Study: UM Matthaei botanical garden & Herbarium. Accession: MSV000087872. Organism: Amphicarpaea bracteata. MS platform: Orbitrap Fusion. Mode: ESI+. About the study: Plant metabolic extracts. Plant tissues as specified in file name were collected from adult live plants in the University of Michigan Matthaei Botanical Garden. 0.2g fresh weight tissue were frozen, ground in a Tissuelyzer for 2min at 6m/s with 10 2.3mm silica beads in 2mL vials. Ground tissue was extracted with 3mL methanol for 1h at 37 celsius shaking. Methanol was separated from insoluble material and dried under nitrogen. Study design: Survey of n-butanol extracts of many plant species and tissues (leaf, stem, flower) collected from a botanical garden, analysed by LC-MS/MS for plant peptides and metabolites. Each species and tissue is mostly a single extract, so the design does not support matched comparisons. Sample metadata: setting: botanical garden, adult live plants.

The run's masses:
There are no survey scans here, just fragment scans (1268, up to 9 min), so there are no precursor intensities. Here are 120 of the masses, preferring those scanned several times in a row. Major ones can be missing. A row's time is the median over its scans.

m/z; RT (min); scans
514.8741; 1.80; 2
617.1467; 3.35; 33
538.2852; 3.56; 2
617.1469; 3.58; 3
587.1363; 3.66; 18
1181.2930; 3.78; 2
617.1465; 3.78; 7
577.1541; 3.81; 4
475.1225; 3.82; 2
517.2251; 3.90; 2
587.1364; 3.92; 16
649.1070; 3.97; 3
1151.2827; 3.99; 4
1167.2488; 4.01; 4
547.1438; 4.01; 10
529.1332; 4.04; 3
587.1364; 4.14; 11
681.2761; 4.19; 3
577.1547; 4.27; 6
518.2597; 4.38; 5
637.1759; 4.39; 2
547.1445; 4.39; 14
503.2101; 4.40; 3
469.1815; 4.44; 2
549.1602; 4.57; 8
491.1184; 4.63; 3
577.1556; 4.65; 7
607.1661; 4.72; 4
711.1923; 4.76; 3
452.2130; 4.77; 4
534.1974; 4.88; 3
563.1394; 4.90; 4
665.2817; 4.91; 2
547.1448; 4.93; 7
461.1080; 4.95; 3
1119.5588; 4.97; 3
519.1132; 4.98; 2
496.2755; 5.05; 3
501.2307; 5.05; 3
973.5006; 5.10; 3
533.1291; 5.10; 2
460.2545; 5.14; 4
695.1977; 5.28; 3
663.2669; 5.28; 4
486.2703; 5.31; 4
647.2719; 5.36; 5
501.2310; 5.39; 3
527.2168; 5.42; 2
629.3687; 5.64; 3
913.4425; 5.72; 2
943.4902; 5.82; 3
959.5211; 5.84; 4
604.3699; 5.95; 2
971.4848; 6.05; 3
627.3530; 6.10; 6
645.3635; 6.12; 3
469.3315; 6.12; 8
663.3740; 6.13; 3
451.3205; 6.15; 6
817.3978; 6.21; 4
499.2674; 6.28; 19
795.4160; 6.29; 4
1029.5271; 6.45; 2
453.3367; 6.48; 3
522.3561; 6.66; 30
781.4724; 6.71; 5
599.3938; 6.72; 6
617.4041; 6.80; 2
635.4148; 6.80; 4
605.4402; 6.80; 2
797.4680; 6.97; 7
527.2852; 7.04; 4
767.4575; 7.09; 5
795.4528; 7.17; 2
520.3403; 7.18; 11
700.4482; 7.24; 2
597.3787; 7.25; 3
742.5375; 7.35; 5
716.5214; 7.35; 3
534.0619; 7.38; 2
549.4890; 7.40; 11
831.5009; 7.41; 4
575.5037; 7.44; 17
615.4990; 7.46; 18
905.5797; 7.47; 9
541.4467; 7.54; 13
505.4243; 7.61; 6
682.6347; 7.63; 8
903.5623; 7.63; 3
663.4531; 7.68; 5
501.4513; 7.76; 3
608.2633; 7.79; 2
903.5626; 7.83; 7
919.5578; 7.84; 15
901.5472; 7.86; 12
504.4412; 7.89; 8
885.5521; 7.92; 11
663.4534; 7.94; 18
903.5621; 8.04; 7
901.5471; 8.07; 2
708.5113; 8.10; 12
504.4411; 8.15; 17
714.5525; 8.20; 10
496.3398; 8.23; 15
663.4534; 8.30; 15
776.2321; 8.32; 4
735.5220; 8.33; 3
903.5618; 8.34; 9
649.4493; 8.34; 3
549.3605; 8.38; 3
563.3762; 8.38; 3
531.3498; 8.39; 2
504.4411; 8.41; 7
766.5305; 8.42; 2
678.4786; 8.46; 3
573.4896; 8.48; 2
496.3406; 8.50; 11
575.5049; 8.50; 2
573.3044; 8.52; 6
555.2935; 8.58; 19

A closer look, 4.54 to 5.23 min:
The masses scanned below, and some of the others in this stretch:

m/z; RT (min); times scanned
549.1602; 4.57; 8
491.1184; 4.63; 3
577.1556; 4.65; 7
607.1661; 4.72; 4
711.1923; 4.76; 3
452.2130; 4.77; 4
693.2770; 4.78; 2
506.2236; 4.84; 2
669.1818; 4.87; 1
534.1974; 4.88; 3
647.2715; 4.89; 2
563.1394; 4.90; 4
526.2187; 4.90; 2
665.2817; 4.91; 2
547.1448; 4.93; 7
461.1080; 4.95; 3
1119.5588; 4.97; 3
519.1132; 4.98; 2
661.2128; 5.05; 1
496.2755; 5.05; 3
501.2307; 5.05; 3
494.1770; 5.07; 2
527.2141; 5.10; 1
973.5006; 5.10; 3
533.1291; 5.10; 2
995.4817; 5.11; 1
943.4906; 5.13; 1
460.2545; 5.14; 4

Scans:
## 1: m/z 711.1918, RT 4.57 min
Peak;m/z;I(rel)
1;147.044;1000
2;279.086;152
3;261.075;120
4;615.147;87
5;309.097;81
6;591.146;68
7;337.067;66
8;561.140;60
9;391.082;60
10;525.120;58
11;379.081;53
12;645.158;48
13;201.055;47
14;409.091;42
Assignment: C35H35O16+; most likely C35H34O16 as [M+H]+. No structure assigned.
Peaks:
- 147.044: C9H7O2+
- 201.055: C12H9O3+
- 261.075: C14H13O5+
- 279.086: C14H15O6+
- 309.097: C15H17O7+
- 379.081: C21H15O7+
- 391.082: C22H15O7+
- 409.091: C22H17O8+
- 561.140: C30H25O11+
- 615.147: C33H27O12+
- 645.158: C34H29O13+

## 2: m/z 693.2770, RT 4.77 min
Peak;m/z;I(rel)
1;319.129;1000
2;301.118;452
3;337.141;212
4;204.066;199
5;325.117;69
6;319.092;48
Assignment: C35H41N4O11+; most likely C35H40N4O11 as [M+H]+. No structure assigned.
Peaks:
- 204.066: C11H10NO3+
- 301.118: C16H17N2O4+
- 319.092: C15H15N2O6+
- 319.129: C16H19N2O5+
- 325.117: C18H17N2O4+
- 337.141: C16H21N2O6+
Ranked candidates for C35H40N4O11 [M+H]+:
- COC(=O)C1C(=O)c2c([nH]c(Cc3[nH]c(C=O)c(C)c3CCO)c2C)C1c1[nH]c(C=C2NC(=O)C(C(O)CO)=C2CO)c(C)c1CCC(=O)O (in silico) (11%)
- other (89%)

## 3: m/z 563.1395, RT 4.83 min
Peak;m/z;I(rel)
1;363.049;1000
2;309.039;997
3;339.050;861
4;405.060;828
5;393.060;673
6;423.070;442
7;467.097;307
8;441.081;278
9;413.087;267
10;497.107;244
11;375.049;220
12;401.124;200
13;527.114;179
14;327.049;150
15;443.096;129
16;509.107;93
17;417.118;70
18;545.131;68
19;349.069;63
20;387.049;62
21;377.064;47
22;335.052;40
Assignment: Ion formula probably C26H27O14+.
Peaks:
- 309.039: C17H9O6+
- 327.049: C17H11O7+
- 339.050: C18H11O7+
- 349.069: C20H13O6+
- 401.124: C21H21O8+
- 413.087: C21H17O9+
- 417.118: C21H21O9+
- 441.081: C22H17O10+
- 443.096: C22H19O10+
- 467.097: C24H19O10+
- 497.107: C25H21O11+
- 509.107: C26H21O11+ (3 H2O lost)
- 545.131: C26H25O13+ (H2O lost)

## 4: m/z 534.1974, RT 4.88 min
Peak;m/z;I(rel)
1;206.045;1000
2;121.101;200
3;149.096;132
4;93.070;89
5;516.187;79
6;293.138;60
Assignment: Ion formula probably C26H32NO11+.
Peaks:
- 93.070: C7H9+
- 121.101: C9H13+
- 149.096: C10H13O+
- 206.045: C10H8NO4+
- 293.138: C16H21O5+
- 516.187: C26H30NO10+ (H2O lost)

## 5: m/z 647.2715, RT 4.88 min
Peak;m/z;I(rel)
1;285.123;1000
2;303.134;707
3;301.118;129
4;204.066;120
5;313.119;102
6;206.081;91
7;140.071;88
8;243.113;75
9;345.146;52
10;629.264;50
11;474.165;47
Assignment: Tentative formulas, best first: C34H39N4O9+, score 0.13. Fragments with one fitting formula: 140.071 C7H10NO2+.

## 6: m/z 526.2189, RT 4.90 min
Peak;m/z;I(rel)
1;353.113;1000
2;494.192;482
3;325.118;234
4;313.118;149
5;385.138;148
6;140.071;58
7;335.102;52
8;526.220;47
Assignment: Ion formula probably C27H32N3O8+.
Peaks:
- 140.071: C7H10NO2+
- 313.118: C17H17N2O4+
- 325.118: C18H17N2O4+
- 335.102: C19H15N2O4+
- 353.113: C19H17N2O5+
- 385.138: C20H21N2O6+
- 494.192: C26H28N3O7+ (CH4O lost)
- 526.220: C27H32N3O8+ precursor

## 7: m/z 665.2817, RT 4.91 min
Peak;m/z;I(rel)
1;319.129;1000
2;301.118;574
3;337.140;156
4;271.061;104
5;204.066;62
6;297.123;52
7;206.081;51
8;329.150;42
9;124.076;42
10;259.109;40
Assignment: Ion formula C34H41N4O10+; adduct and structure open. This scan alone may not settle the call.
Peaks:
- 124.076: C7H10NO+
- 204.066: C11H10NO3+
- 206.081: C11H12NO3+
- 259.109: C14H15N2O3+
- 297.123: C17H17N2O3+
- 301.118: C16H17N2O4+
- 319.129: C16H19N2O5+
- 329.150: C18H21N2O4+
- 337.140: C16H21N2O6+

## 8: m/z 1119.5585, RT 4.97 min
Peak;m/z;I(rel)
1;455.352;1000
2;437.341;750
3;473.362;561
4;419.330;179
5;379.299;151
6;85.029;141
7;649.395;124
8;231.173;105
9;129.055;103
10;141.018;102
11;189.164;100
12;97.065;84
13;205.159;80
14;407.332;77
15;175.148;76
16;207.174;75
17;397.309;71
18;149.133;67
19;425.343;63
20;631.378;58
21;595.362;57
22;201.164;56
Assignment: [M+H]+ of C54H86O24; a weak lead is CC1OC(OC2C(OC3C(OC4CCC5(C)C(CCC6(C)C5CC=C5C7CC(C)(COC8OC(CO)C(O)C(O)C8O)CC(=O)C7(C)CCC56C)C4(C)CO)OC(C(=O)O)C(O)C3O)OC(CO)C(O)C2O)C(O)C(O)C1O or something close to it.
Peaks:
- 85.029: C4H5O2+
- 97.065: C6H9O+
- 129.055: C6H9O3+
- 141.018: C6H5O4+
- 149.133: C11H17+
- 175.148: C13H19+
- 189.164: C14H21+
- 201.164: C15H21+
- 205.159: C14H21O+
- 207.174: C14H23O+
- 231.173: C16H23O+
- 379.299: C27H39O+
- 397.309: C27H41O2+
- 407.332: C29H43O+
- 419.330: C30H43O+
- 425.343: C29H45O2+
- 437.341: C30H45O2+
- 455.352: C30H47O3+
- 473.362: C30H49O4+
- 649.395: C36H57O10+
Ranked candidates for C54H86O24 [M+H]+:
- CC1OC(OC2C(OC3C(OC4CCC5(C)C(CCC6(C)C5CC=C5C7CC(C)(COC8OC(CO)C(O)C(O)C8O)CC(=O)C7(C)CCC56C)C4(C)CO)OC(C(=O)O)C(O)C3O)OC(CO)C(O)C2O)C(O)C(O)C1O (11%)
- other (89%)

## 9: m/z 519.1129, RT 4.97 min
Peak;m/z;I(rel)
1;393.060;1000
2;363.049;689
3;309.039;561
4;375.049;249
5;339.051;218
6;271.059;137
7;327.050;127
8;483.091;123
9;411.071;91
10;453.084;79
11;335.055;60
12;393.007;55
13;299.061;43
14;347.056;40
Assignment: Ion formula probably C24H23O13+.
Peaks:
- 271.059: C15H11O5+
- 299.061: C9H15O11+
- 309.039: C17H9O6+
- 327.050: C17H11O7+
- 335.055: C19H11O6+
- 339.051: C18H11O7+
- 375.049: C21H11O7+
- 393.007: C16H9O12+
- 393.060: C21H13O8+
- 411.071: C21H15O9+
- 453.084: C23H17O10+
- 483.091: C24H19O11+ (2 H2O lost)

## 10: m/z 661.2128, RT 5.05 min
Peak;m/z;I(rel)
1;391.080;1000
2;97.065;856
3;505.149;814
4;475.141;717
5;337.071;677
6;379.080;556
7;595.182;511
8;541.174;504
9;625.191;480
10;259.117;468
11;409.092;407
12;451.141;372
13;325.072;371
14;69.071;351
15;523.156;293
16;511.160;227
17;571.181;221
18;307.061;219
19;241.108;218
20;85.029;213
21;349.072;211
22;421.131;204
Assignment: Ion formula probably C32H37O15+.
Peaks:
- 69.071: C5H9+
- 85.029: C4H5O2+
- 97.065: C6H9O+
- 241.108: C12H17O5+
- 259.117: C12H19O6+
- 307.061: C18H11O5+
- 325.072: C18H13O6+
- 337.071: C19H13O6+
- 349.072: C20H13O6+
- 379.080: C21H15O7+
- 391.080: C22H15O7+
- 409.092: C22H17O8+
- 421.131: C24H21O7+
- 451.141: C25H23O8+
- 511.160: C27H27O10+
- 541.174: C28H29O11+
- 571.181: C29H31O12+ (C3H6O3 lost)
- 595.182: C31H31O12+
- 625.191: C32H33O13+ (2 H2O lost)

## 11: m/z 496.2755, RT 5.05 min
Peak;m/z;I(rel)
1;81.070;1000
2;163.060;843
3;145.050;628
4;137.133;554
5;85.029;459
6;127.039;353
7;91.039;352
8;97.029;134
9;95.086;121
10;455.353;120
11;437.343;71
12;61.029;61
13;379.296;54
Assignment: [M+NH4]+ of C22H38O11; a weak lead is Jasminoside N, CC(C)=CCCC(C)=CCOC1OC(COC2OC(CO)C(O)C(O)C2O)C(O)C(O)C1O or something close to it.
Peaks:
- 61.029: C2H5O2+
- 81.070: C6H9+
- 85.029: C4H5O2+
- 91.039: C3H7O3+
- 95.086: C7H11+
- 97.029: C5H5O2+
- 127.039: C6H7O3+
- 137.133: C10H17+
- 145.050: C6H9O4+
- 163.060: C6H11O5+
Ranked candidates for C22H38O11 [M+NH4]+:
- Jasminoside N, CC(C)=CCCC(C)=CCOC1OC(COC2OC(CO)C(O)C(O)C2O)C(O)C(O)C1O (12%)
- C=CC(C)(CCC=C(C)C)OC1OC(CO)C(OC2OC(CO)C(O)C(O)C2O)C(O)C1O (9%)
- CC(C)=CCCC(C)=CCOC1OC(CO)C(OC2OC(CO)C(O)C(O)C2O)C(O)C1O (6%)
- C=CC(C)(CCC=C(C)C)OC1OC(COC2OC(CO)C(O)C(O)C2O)C(O)C(O)C1O (in silico) (3%)
- other (70%)

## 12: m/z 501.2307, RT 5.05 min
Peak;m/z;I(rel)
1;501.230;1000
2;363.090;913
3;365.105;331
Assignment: Elutes with scan 11, and together they fit one molecule, C22H38O11, as [M+NH4]+ there and [M+Na]+ here. The ion is then C22H38NaO11+.
Peaks:
- 363.090: C12H20NaO11+
- 365.105: C12H22NaO11+
- 501.230: C22H38NaO11+ precursor

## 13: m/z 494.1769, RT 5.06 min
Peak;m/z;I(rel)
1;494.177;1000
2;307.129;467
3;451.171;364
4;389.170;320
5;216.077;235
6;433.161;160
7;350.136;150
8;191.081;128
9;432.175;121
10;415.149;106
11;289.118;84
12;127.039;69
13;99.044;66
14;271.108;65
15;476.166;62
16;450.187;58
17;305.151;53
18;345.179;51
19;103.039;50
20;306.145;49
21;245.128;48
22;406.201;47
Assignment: Tentative formulas, best first: C22H28N3O10+, score 0.35. Losses from the precursor: H2O to 476.166, HNCO to 451.171, CO2 to 450.187. Fragments with one fitting formula: 103.039 C4H7O3+, 99.044 C5H7O2+.

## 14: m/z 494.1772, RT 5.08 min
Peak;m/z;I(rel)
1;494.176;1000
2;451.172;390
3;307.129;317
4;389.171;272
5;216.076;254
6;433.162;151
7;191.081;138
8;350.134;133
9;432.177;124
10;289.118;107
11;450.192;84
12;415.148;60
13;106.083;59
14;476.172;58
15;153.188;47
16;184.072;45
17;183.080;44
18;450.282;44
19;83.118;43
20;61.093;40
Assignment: Tentative formulas, best first: C22H28N3O10+, score 0.12. Losses from the precursor: HNCO to 451.172.

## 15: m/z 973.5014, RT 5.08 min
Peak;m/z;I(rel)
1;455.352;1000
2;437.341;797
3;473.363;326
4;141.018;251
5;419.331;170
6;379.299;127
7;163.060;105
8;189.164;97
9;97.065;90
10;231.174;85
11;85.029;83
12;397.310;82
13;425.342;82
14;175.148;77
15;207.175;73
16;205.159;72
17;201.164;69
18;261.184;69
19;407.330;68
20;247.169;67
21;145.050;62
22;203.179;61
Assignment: [M+H]+ of C48H76O20; a weak lead is CC1(C)CCC2(C(=O)OC3OC(CO)C(O)C(O)C3O)CCC3(C)C(=CCC4C5(C)CCC(OC6OC(C(=O)O)C(O)C(O)C6OC6OC(CO)C(O)C(O)C6O)C(C)(CO)C5CCC43C)C2C1 or something close to it.
Peaks:
- 85.029: C4H5O2+
- 97.065: C6H9O+
- 141.018: C6H5O4+
- 145.050: C6H9O4+
- 163.060: C6H11O5+
- 175.148: C13H19+
- 189.164: C14H21+
- 201.164: C15H21+
- 203.179: C15H23+
- 205.159: C14H21O+
- 207.175: C14H23O+
- 231.174: C16H23O+
- 247.169: C16H23O2+
- 261.184: C17H25O2+
- 379.299: C27H39O+
- 397.310: C27H41O2+
- 407.330: C29H43O+
- 419.331: C30H43O+
- 425.342: C29H45O2+
- 437.341: C30H45O2+
- 455.352: C30H47O3+
- 473.363: C30H49O4+

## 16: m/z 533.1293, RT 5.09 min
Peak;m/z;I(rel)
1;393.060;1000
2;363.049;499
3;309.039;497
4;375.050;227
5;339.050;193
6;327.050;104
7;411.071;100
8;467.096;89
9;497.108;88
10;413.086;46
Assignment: Ion formula probably C25H25O13+. This scan alone may not settle the call. Much of the strong signal is not assigned to this ion.

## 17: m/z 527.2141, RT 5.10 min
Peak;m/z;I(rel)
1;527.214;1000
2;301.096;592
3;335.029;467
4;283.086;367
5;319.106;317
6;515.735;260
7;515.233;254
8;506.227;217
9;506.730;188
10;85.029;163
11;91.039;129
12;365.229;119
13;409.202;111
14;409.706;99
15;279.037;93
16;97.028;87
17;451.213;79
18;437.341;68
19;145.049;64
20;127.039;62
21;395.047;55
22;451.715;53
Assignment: Fragments with one fitting formula: 91.039 C3H7O3+, 85.029 C4H5O2+.

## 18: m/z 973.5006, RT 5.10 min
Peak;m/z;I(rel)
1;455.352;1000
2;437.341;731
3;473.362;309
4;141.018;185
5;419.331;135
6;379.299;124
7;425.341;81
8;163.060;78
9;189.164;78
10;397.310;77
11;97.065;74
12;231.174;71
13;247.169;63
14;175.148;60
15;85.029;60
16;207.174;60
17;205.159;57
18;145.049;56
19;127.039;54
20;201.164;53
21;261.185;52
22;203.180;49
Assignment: [M+H]+ of C48H76O20; a weak lead is CC1(C)CCC2(C(=O)OC3OC(CO)C(O)C(O)C3O)CCC3(C)C(=CCC4C5(C)CCC(OC6OC(C(=O)O)C(O)C(O)C6OC6OC(CO)C(O)C(O)C6O)C(C)(CO)C5CCC43C)C2C1 or something close to it.
Peaks:
- 85.029: C4H5O2+
- 97.065: C6H9O+
- 127.039: C6H7O3+
- 141.018: C6H5O4+
- 145.049: C6H9O4+
- 163.060: C6H11O5+
- 175.148: C13H19+
- 189.164: C14H21+
- 201.164: C15H21+
- 203.180: C15H23+
- 205.159: C14H21O+
- 207.174: C14H23O+
- 231.174: C16H23O+
- 247.169: C16H23O2+
- 261.185: C17H25O2+
- 379.299: C27H39O+
- 397.310: C27H41O2+
- 419.331: C30H43O+
- 425.341: C29H45O2+
- 437.341: C30H45O2+
- 455.352: C30H47O3+
- 473.362: C30H49O4+

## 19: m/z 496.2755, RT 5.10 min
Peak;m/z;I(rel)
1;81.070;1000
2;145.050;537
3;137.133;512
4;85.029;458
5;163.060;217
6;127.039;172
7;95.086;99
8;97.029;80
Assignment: [M+NH4]+ of C22H38O11; a weak lead is Jasminoside N, CC(C)=CCCC(C)=CCOC1OC(COC2OC(CO)C(O)C(O)C2O)C(O)C(O)C1O or something close to it.
Peaks:
- 81.070: C6H9+
- 85.029: C4H5O2+
- 95.086: C7H11+
- 97.029: C5H5O2+
- 127.039: C6H7O3+
- 137.133: C10H17+
- 145.050: C6H9O4+
- 163.060: C6H11O5+
Ranked candidates for C22H38O11 [M+NH4]+:
- Jasminoside N, CC(C)=CCCC(C)=CCOC1OC(COC2OC(CO)C(O)C(O)C2O)C(O)C(O)C1O (12%)
- C=CC(C)(CCC=C(C)C)OC1OC(CO)C(OC2OC(CO)C(O)C(O)C2O)C(O)C1O (9%)
- CC(C)=CCCC(C)=CCOC1OC(CO)C(OC2OC(CO)C(O)C(O)C2O)C(O)C1O (6%)
- C=CC(C)(CCC=C(C)C)OC1OC(COC2OC(CO)C(O)C(O)C2O)C(O)C(O)C1O (in silico) (3%)
- other (70%)

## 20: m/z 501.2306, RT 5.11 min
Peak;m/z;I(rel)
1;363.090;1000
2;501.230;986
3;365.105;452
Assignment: Comes out with scan 11, and together they fit one molecule, C22H38O11, as [M+NH4]+ there and [M+Na]+ here. So this ion is probably C22H38NaO11+.
Peaks:
- 363.090: C12H20NaO11+
- 365.105: C12H22NaO11+
- 501.230: C22H38NaO11+ precursor

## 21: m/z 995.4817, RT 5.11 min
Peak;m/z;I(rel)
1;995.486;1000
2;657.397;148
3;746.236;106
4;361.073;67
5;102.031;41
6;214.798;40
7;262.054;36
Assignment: Elutes with scan 15, and the two masses fit one molecule, C48H76O20, as [M+H]+ there and [M+Na]+ here. So this ion is probably C48H76NaO20+.
Ranked candidates for C48H76O20 [M+Na]+:
- CC1(C)CCC2(C(=O)OC3OC(CO)C(O)C(O)C3O)CCC3(C)C(=CCC4C5(C)CCC(OC6OC(C(=O)O)C(O)C(O)C6OC6OC(CO)C(O)C(O)C6O)C(C)(CO)C5CCC43C)C2C1 (23%)
- Calendasaponin B, CC1(C)CCC2(C(=O)OC3OC(CO)C(O)C(O)C3O)C(O)CC3(C)C(=CCC4C5(C)CCC(OC6OC(C(=O)O)C(O)C(OC7OC(CO)C(O)C(O)C7O)C6O)C(C)(C)C5CCC43C)C2C1 (15%)
- CC1(C)CCC2(C(=O)OC3OC(CO)C(O)C(O)C3O)C(O)CC3(C)C(=CCC4C5(C)CCC(OC6OC(C(=O)O)C(O)C(O)C6OC6OC(CO)C(O)C(O)C6O)C(C)(C)C5CCC43C)C2C1 (8%)
- other (54%)

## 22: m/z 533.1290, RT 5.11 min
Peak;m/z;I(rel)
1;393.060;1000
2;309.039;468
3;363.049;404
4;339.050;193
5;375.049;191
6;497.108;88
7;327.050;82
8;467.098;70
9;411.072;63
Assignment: Ion formula probably C25H25O13+. This scan alone may not settle the call. Much of the strong signal is not assigned to this ion.

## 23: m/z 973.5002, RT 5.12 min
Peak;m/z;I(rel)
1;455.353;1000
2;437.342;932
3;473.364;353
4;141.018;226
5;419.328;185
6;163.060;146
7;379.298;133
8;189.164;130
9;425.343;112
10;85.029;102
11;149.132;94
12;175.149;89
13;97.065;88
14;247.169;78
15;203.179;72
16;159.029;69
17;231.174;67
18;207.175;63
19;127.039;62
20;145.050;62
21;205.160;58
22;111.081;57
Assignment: [M+H]+ of C48H76O20; a weak lead is CC1(C)CCC2(C(=O)OC3OC(CO)C(O)C(O)C3O)CCC3(C)C(=CCC4C5(C)CCC(OC6OC(C(=O)O)C(O)C(O)C6OC6OC(CO)C(O)C(O)C6O)C(C)(CO)C5CCC43C)C2C1 or something close to it.
Peaks:
- 85.029: C4H5O2+
- 97.065: C6H9O+
- 111.081: C7H11O+
- 127.039: C6H7O3+
- 141.018: C6H5O4+
- 145.050: C6H9O4+
- 149.132: C11H17+
- 159.029: C6H7O5+
- 163.060: C6H11O5+
- 175.149: C13H19+
- 189.164: C14H21+
- 203.179: C15H23+
- 205.160: C14H21O+
- 207.175: C14H23O+
- 231.174: C16H23O+
- 247.169: C16H23O2+
- 379.298: C27H39O+
- 425.343: C29H45O2+
- 437.342: C30H45O2+
- 455.353: C30H47O3+
- 473.364: C30H49O4+

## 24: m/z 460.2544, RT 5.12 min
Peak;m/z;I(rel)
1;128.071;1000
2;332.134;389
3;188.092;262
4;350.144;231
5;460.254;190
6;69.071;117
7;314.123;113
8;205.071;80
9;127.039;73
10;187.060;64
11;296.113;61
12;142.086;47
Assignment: Tentative formulas, best first: C22H38NO9+, score 0.83; C23H42NO4S2+, score 0.10. If C22H38NO9+: peaks explained: 350.144 C14H24NO9+, 332.134 C14H22NO8+, 314.123 C14H20NO7+, 205.071 C8H13O6+, 188.092 C8H14NO4+, 187.060 C8H11O5+, 142.086 C7H12NO2+, 128.071 C6H10NO2+, 127.039 C6H7O3+, 69.071 C5H9+.

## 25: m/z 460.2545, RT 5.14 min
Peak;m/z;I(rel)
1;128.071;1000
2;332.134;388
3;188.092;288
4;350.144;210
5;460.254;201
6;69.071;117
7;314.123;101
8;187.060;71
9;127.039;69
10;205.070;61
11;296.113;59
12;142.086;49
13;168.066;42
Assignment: Tentative formulas, best first: C22H38NO9+, score 0.87. If C22H38NO9+: peaks explained: 350.144 C14H24NO9+, 332.134 C14H22NO8+, 314.123 C14H20NO7+, 205.070 C8H13O6+, 188.092 C8H14NO4+, 187.060 C8H11O5+, 168.066 C8H10NO3+, 142.086 C7H12NO2+, 128.071 C6H10NO2+, 127.039 C6H7O3+, 69.071 C5H9+.

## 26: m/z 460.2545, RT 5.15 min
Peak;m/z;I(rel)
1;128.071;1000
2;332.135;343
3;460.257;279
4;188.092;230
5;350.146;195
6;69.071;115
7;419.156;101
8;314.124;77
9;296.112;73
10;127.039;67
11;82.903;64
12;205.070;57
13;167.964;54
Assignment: Ion formula probably C22H38NO9+. Another ion of the same compound would help confirm this.
Peaks:
- 69.071: C5H9+
- 127.039: C6H7O3+
- 128.071: C6H10NO2+
- 188.092: C8H14NO4+
- 205.070: C8H13O6+
- 314.124: C14H20NO7+
- 332.135: C14H22NO8+
- 350.146: C14H24NO9+
- 460.257: C22H38NO9+ precursor

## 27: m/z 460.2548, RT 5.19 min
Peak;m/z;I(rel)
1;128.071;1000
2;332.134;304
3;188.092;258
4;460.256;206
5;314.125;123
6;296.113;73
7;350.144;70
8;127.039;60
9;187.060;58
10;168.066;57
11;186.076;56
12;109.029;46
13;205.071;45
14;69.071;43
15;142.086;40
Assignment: Tentative formulas, best first: C22H38NO9+, score 0.53. If C22H38NO9+: assigned product ions: 350.144 C14H24NO9+, 332.134 C14H22NO8+, 314.125 C14H20NO7+, 205.071 C8H13O6+, 188.092 C8H14NO4+, 187.060 C8H11O5+, 186.076 C8H12NO4+, 168.066 C8H10NO3+, 127.039 C6H7O3+, 109.029 C6H5O2+, 69.071 C5H9+.

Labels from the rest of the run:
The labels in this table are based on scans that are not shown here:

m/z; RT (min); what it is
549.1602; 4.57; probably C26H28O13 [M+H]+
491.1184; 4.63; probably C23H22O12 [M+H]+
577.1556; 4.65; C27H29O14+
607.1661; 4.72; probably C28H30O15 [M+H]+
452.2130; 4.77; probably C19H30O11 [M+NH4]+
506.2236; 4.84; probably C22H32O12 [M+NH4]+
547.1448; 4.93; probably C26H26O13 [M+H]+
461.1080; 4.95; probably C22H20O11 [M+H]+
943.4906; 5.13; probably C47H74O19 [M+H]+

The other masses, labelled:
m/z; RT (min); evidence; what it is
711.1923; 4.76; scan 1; probably C35H34O16 [M+H]+
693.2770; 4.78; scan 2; probably C35H40N4O11 [M+H]+
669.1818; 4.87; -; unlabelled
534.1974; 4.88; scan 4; tentatively C26H32NO11+
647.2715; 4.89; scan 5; unlabelled
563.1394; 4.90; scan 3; tentatively C26H27O14+
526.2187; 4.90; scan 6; tentatively C27H32N3O8+
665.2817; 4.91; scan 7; probably C34H41N4O10+
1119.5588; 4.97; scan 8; tentatively CC1OC(OC2C(OC3C(OC4CCC5(C)C(CCC6(C)C5CC=C5C7CC(C)(COC8OC(CO)C(O)C(O)C8O)CC(=O)C7(C)CCC56C)C4(C)CO)OC(C(=O)O)C(O)C3O)OC(CO)C(O)C2O)C(O)C(O)C1O or an isomer, C54H86O24 [M+H]+
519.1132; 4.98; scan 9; tentatively C24H23O13+
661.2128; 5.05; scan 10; tentatively C32H37O15+
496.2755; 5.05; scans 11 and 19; tentatively Jasminoside N or an isomer, C22H38O11 [M+NH4]+
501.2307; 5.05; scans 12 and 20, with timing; probably [M+Na]+ of the molecule that gives 496.2755 (tentatively Jasminoside N or an isomer)
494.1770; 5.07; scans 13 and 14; unlabelled
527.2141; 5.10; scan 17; unlabelled
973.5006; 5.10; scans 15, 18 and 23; tentatively CC1(C)CCC2(C(=O)OC3OC(CO)C(O)C(O)C3O)CCC3(C)C(=CCC4C5(C)CCC(OC6OC(C(=O)O)C(O)C(O)C6OC6OC(CO)C(O)C(O)C6O)C(C)(CO)C5CCC43C)C2C1 or an isomer, C48H76O20 [M+H]+
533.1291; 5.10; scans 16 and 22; tentatively C25H25O13+ (the spectrum may be mixed)
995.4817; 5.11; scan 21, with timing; probably [M+Na]+ of the molecule that gives 973.5006 (C48H76O20)
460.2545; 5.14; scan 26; tentatively C22H38NO9+

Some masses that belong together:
- At 5.05 min, 2 masses probably come from one molecule, tentatively Jasminoside N or an isomer (C22H38O11): 496.2755 [M+NH4]+ and 501.2307 [M+Na]+.
- At 5.10 min, 2 masses probably come from one molecule, tentatively CC1(C)CCC2(C(=O)OC3OC(CO)C(O)C(O)C3O)CCC3(C)C(=CCC4C5(C)CCC(OC6OC(C(=O)O)C(O)C(O)C6OC6OC(CO)C(O)C(O)C6O)C(C)(CO)C5CCC43C)C2C1 or an isomer (C48H76O20): 973.5006 [M+H]+ and 995.4817 [M+Na]+.